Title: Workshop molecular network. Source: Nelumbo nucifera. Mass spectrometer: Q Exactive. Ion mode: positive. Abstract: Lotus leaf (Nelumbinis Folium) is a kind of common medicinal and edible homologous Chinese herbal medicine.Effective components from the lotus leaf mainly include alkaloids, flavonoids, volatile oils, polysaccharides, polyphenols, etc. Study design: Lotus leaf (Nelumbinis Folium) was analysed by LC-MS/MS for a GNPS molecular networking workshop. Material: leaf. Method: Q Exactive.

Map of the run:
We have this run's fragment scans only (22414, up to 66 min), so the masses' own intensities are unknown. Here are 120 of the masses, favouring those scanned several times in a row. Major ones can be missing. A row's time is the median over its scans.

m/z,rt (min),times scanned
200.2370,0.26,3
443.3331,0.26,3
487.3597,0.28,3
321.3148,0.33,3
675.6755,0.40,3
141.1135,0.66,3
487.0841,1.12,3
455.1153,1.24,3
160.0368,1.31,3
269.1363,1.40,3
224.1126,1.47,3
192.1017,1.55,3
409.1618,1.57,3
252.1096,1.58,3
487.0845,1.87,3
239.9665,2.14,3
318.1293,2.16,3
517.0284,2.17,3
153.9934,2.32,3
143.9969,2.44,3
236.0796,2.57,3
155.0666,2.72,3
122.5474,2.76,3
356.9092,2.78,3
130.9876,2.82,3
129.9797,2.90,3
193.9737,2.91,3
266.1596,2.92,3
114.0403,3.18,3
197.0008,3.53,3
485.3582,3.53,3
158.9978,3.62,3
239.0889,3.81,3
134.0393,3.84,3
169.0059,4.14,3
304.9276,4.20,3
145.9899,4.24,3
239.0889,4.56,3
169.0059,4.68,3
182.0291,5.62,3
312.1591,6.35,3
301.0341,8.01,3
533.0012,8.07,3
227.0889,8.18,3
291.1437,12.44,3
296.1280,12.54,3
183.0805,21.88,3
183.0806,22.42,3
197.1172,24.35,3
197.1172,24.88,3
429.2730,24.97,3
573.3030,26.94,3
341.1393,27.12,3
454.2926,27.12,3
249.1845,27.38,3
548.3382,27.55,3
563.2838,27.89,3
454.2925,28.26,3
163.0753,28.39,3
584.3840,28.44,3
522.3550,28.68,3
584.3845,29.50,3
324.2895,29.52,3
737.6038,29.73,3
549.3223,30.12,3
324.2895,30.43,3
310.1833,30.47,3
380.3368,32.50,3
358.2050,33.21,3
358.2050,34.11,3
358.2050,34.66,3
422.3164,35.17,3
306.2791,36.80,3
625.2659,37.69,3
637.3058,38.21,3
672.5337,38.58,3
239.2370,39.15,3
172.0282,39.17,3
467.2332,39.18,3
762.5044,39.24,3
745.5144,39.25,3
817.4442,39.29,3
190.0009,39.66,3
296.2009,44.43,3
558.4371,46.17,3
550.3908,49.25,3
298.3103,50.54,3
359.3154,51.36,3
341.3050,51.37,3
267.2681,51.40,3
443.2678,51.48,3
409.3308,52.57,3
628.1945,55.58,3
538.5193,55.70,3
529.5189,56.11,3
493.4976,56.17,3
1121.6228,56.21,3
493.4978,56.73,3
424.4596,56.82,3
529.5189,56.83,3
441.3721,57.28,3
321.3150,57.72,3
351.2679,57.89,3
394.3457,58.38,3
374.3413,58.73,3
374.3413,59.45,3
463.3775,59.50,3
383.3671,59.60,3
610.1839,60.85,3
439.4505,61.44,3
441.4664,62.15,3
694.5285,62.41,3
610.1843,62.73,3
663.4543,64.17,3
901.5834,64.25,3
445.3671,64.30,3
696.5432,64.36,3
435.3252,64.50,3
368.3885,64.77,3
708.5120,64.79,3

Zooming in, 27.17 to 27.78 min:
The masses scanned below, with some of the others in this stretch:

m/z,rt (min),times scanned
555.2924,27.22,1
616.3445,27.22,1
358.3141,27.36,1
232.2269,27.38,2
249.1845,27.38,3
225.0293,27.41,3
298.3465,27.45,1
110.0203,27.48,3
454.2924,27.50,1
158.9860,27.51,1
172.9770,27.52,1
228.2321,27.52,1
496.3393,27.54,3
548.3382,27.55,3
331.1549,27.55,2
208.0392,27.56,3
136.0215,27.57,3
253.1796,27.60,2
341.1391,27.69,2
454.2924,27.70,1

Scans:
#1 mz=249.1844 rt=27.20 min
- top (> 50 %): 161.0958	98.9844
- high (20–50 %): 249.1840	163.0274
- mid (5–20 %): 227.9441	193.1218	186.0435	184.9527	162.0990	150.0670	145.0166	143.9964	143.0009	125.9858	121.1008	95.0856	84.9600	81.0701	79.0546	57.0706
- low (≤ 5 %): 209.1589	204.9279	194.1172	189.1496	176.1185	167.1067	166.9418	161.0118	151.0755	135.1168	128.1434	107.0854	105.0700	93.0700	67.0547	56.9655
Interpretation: Ion C16H25O2+, likely [M+H]+ of C16H24O2; structure open. Some main peaks are unassigned, so the spectrum may be mixed.

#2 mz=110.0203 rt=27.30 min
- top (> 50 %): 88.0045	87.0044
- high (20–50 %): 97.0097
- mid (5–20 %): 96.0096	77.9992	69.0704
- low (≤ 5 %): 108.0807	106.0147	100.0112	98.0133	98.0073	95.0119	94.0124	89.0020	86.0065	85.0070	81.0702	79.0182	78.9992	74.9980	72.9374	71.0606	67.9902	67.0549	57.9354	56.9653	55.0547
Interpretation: Reads as inorganic or metal-containing ion. A better scan would help confirm this. Estimated probability 0.89.

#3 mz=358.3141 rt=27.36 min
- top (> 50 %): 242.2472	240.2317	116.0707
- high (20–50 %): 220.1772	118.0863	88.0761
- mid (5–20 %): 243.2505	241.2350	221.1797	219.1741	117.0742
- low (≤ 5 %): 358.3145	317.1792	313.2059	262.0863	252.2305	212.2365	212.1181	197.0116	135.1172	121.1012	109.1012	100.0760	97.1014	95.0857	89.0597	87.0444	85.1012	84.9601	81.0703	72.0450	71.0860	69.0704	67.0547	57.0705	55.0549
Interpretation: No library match. No formula scored well. Small ions: 118.0863 C5H12NO2+, 116.0707 C5H10NO2+, 88.0761 C4H10NO+.

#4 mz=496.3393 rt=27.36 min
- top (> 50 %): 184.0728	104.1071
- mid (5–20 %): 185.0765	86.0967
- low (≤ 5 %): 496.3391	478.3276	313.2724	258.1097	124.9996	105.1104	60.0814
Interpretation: LPC 16:0, C24H50NO7P, [M+H]+; lysophosphatidylcholine by its class-specific fragments.
Fragment ions: 86.0967: C5H12N+ | 104.1071: C5H14NO+ | 184.0728: C5H15NO4P+ | 496.3391: C24H51NO7P+ (precursor)

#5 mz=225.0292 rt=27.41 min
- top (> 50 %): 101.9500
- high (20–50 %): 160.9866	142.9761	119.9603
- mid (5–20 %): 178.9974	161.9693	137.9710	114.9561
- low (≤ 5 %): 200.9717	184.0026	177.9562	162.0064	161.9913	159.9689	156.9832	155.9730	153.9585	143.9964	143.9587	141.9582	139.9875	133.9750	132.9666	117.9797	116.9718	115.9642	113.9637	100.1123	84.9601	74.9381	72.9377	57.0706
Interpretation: Reads as inorganic or metal-containing ion. Estimated probability 0.80.

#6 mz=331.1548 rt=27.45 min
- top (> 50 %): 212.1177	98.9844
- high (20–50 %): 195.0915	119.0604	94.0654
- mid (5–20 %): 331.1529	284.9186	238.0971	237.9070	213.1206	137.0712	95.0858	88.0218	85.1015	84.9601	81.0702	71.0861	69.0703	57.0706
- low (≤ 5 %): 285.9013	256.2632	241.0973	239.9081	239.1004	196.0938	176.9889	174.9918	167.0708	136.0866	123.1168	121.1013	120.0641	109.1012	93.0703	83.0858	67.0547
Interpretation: Tentative composition C20H19N4O+. Estimated probability 0.69.
Chance of each structure for C20H18N4O [M+H]+: 1-(N,N'-diphenylcarbamimidoyl)-3-phenylurea, O=C(NC(=Nc1ccccc1)Nc1ccccc1)Nc1ccccc1 0.34 | other 0.66
Fragment ions: 57.0706: C4H9+ | 69.0703: C5H9+ | 71.0861: C5H11+ | 81.0702: C6H9+ | 83.0858: C6H11+ | 94.0654: C6H8N+ | 95.0858: C7H11+ | 109.1012: C8H13+ | 119.0604: C7H7N2+ | 137.0712: C7H9N2O+ | 195.0915: C13H11N2+ | 212.1177: C13H14N3+ | 238.0971: C14H12N3O+ | 331.1529: C20H19N4O+ (precursor)

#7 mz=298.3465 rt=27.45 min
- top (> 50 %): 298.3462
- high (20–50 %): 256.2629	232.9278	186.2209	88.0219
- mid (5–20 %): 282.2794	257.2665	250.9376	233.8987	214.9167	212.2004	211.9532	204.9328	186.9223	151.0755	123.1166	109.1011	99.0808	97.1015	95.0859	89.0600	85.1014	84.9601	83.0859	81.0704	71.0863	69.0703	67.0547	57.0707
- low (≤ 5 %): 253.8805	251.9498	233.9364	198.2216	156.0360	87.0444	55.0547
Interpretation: Tentative composition C20H44N+. The call may need more than this one scan. Some main peaks are unassigned, so the spectrum may be mixed.

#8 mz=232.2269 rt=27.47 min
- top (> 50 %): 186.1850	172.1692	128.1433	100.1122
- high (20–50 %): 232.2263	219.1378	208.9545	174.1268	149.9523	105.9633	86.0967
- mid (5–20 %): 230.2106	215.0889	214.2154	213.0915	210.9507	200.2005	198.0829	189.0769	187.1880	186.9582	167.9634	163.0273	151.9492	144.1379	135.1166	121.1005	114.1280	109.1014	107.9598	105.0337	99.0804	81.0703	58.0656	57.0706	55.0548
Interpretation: Tentative composition C13H30NO2+. Estimated probability 0.79.
Fragment ions: 55.0548: C4H7+ | 57.0706: C4H9+ | 58.0656: C3H8N+ | 81.0703: C6H9+ | 86.0967: C5H12N+ | 99.0804: C6H11O+ | 100.1122: C6H14N+ | 109.1014: C8H13+ | 114.1280: C7H16N+ | 121.1005: C9H13+ | 128.1433: C8H18N+ | 144.1379: C8H18NO+ | 172.1692: C10H22NO+ | 186.1850: C11H24NO+ | 200.2005: C12H26NO+ | 232.2263: C13H30NO2+ (precursor)

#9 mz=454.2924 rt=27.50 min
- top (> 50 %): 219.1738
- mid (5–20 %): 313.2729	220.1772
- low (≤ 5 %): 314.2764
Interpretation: The ion is C21H45NO7P+. Estimated probability 0.98. Class: Glycerophospholipids. A better scan would help confirm this.
Fragment ions: 219.1738: C15H23O+

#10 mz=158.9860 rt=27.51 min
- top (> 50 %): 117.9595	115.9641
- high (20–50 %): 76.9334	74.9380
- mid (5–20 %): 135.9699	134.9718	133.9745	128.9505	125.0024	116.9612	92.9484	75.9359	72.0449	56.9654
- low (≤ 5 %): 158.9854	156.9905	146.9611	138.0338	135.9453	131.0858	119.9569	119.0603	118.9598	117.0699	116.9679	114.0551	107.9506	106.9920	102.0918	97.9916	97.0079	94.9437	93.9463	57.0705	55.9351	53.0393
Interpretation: Reads as inorganic or metal-containing ion. Estimated probability 0.80.

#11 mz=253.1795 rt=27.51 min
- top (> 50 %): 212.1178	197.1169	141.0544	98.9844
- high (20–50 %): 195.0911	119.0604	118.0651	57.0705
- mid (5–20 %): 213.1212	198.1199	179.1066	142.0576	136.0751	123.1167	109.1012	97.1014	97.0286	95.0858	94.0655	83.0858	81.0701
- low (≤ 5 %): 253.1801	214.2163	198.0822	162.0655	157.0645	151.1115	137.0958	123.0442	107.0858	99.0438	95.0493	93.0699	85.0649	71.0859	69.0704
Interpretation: Ion C15H25O3+, likely [M+H]+ of C15H24O3; structure open. Some main peaks are unassigned, so the spectrum may be mixed.

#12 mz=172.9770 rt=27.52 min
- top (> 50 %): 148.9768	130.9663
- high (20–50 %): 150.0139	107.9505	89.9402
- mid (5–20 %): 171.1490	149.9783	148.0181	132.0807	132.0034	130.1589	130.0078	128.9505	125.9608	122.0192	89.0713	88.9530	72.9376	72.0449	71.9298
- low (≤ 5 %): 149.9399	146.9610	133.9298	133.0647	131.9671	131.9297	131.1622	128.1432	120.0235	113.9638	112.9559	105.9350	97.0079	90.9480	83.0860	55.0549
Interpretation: Reads as inorganic or metal-containing ion. Estimated probability 0.80.

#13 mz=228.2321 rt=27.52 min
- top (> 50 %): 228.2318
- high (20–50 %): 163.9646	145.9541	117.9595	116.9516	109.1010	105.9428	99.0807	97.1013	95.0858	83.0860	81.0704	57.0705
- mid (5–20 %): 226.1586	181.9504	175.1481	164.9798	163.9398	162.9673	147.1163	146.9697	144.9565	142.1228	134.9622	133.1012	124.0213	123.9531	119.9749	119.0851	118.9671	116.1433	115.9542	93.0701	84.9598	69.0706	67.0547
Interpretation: Tentative composition C14H30NO+. The call may need more than this one scan.

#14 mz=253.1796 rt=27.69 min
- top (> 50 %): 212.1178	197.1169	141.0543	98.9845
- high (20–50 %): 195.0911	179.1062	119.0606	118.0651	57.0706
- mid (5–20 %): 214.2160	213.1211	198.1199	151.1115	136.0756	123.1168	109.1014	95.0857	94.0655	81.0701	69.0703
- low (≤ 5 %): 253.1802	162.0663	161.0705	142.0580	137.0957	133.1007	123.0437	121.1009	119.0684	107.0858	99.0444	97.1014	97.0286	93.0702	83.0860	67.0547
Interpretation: Ion C15H25O3+, likely [M+H]+ of C15H24O3; structure open. Some main peaks are unassigned, so the spectrum may be mixed.

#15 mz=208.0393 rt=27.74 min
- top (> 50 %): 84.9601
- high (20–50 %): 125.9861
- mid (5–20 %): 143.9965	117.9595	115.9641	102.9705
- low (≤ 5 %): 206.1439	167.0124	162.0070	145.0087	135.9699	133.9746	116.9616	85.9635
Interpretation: Likely calcium adduct ion: CaC7H10N3O2+. Estimated probability 0.80.

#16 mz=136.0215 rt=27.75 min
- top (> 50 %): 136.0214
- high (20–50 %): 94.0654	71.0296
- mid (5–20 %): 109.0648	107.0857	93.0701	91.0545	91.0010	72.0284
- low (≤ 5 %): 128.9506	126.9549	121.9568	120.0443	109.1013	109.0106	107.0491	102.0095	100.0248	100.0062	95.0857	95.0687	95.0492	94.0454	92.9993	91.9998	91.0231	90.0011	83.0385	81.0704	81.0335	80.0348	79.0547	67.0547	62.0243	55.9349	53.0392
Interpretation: Tentative composition C7H6NS+. The call may need more than this one scan.

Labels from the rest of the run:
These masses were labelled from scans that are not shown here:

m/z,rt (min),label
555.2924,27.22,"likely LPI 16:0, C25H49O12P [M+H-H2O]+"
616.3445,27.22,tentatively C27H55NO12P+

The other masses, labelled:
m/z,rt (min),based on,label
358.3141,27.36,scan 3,unassigned
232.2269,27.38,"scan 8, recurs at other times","tentatively C13H30NO2+ (perhaps background, or a peak's tail)"
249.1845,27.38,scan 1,probably C16H24O2 [M+H]+ (the spectrum may be mixed)
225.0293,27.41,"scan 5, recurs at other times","probably an inorganic or metal-containing ion (perhaps background, or a peak's tail)"
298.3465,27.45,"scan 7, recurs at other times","tentatively C20H44N+ (the spectrum may be mixed) (perhaps background, or a peak's tail)"
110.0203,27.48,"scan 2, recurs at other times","probably an inorganic or metal-containing ion (perhaps background, or a peak's tail)"
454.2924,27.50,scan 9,probably C21H45NO7P+
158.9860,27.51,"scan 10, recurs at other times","probably an inorganic or metal-containing ion (perhaps background, or a peak's tail)"
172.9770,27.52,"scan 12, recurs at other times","probably an inorganic or metal-containing ion (perhaps background, or a peak's tail)"
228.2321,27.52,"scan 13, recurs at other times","tentatively C14H30NO+ (perhaps background, or a peak's tail)"
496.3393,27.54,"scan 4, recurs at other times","LPC 16:0, C24H50NO7P [M+H]+ (perhaps background, or a peak's tail)"
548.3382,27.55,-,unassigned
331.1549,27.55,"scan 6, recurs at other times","tentatively C20H19N4O+ (perhaps background, or a peak's tail)"
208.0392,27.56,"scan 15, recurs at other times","probably a calcium adduct ion (perhaps background, or a peak's tail)"
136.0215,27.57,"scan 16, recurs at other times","tentatively C7H6NS+ (perhaps background, or a peak's tail)"
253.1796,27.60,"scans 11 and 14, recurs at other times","probably C15H24O3 [M+H]+ (the spectrum may be mixed) (perhaps background, or a peak's tail)"
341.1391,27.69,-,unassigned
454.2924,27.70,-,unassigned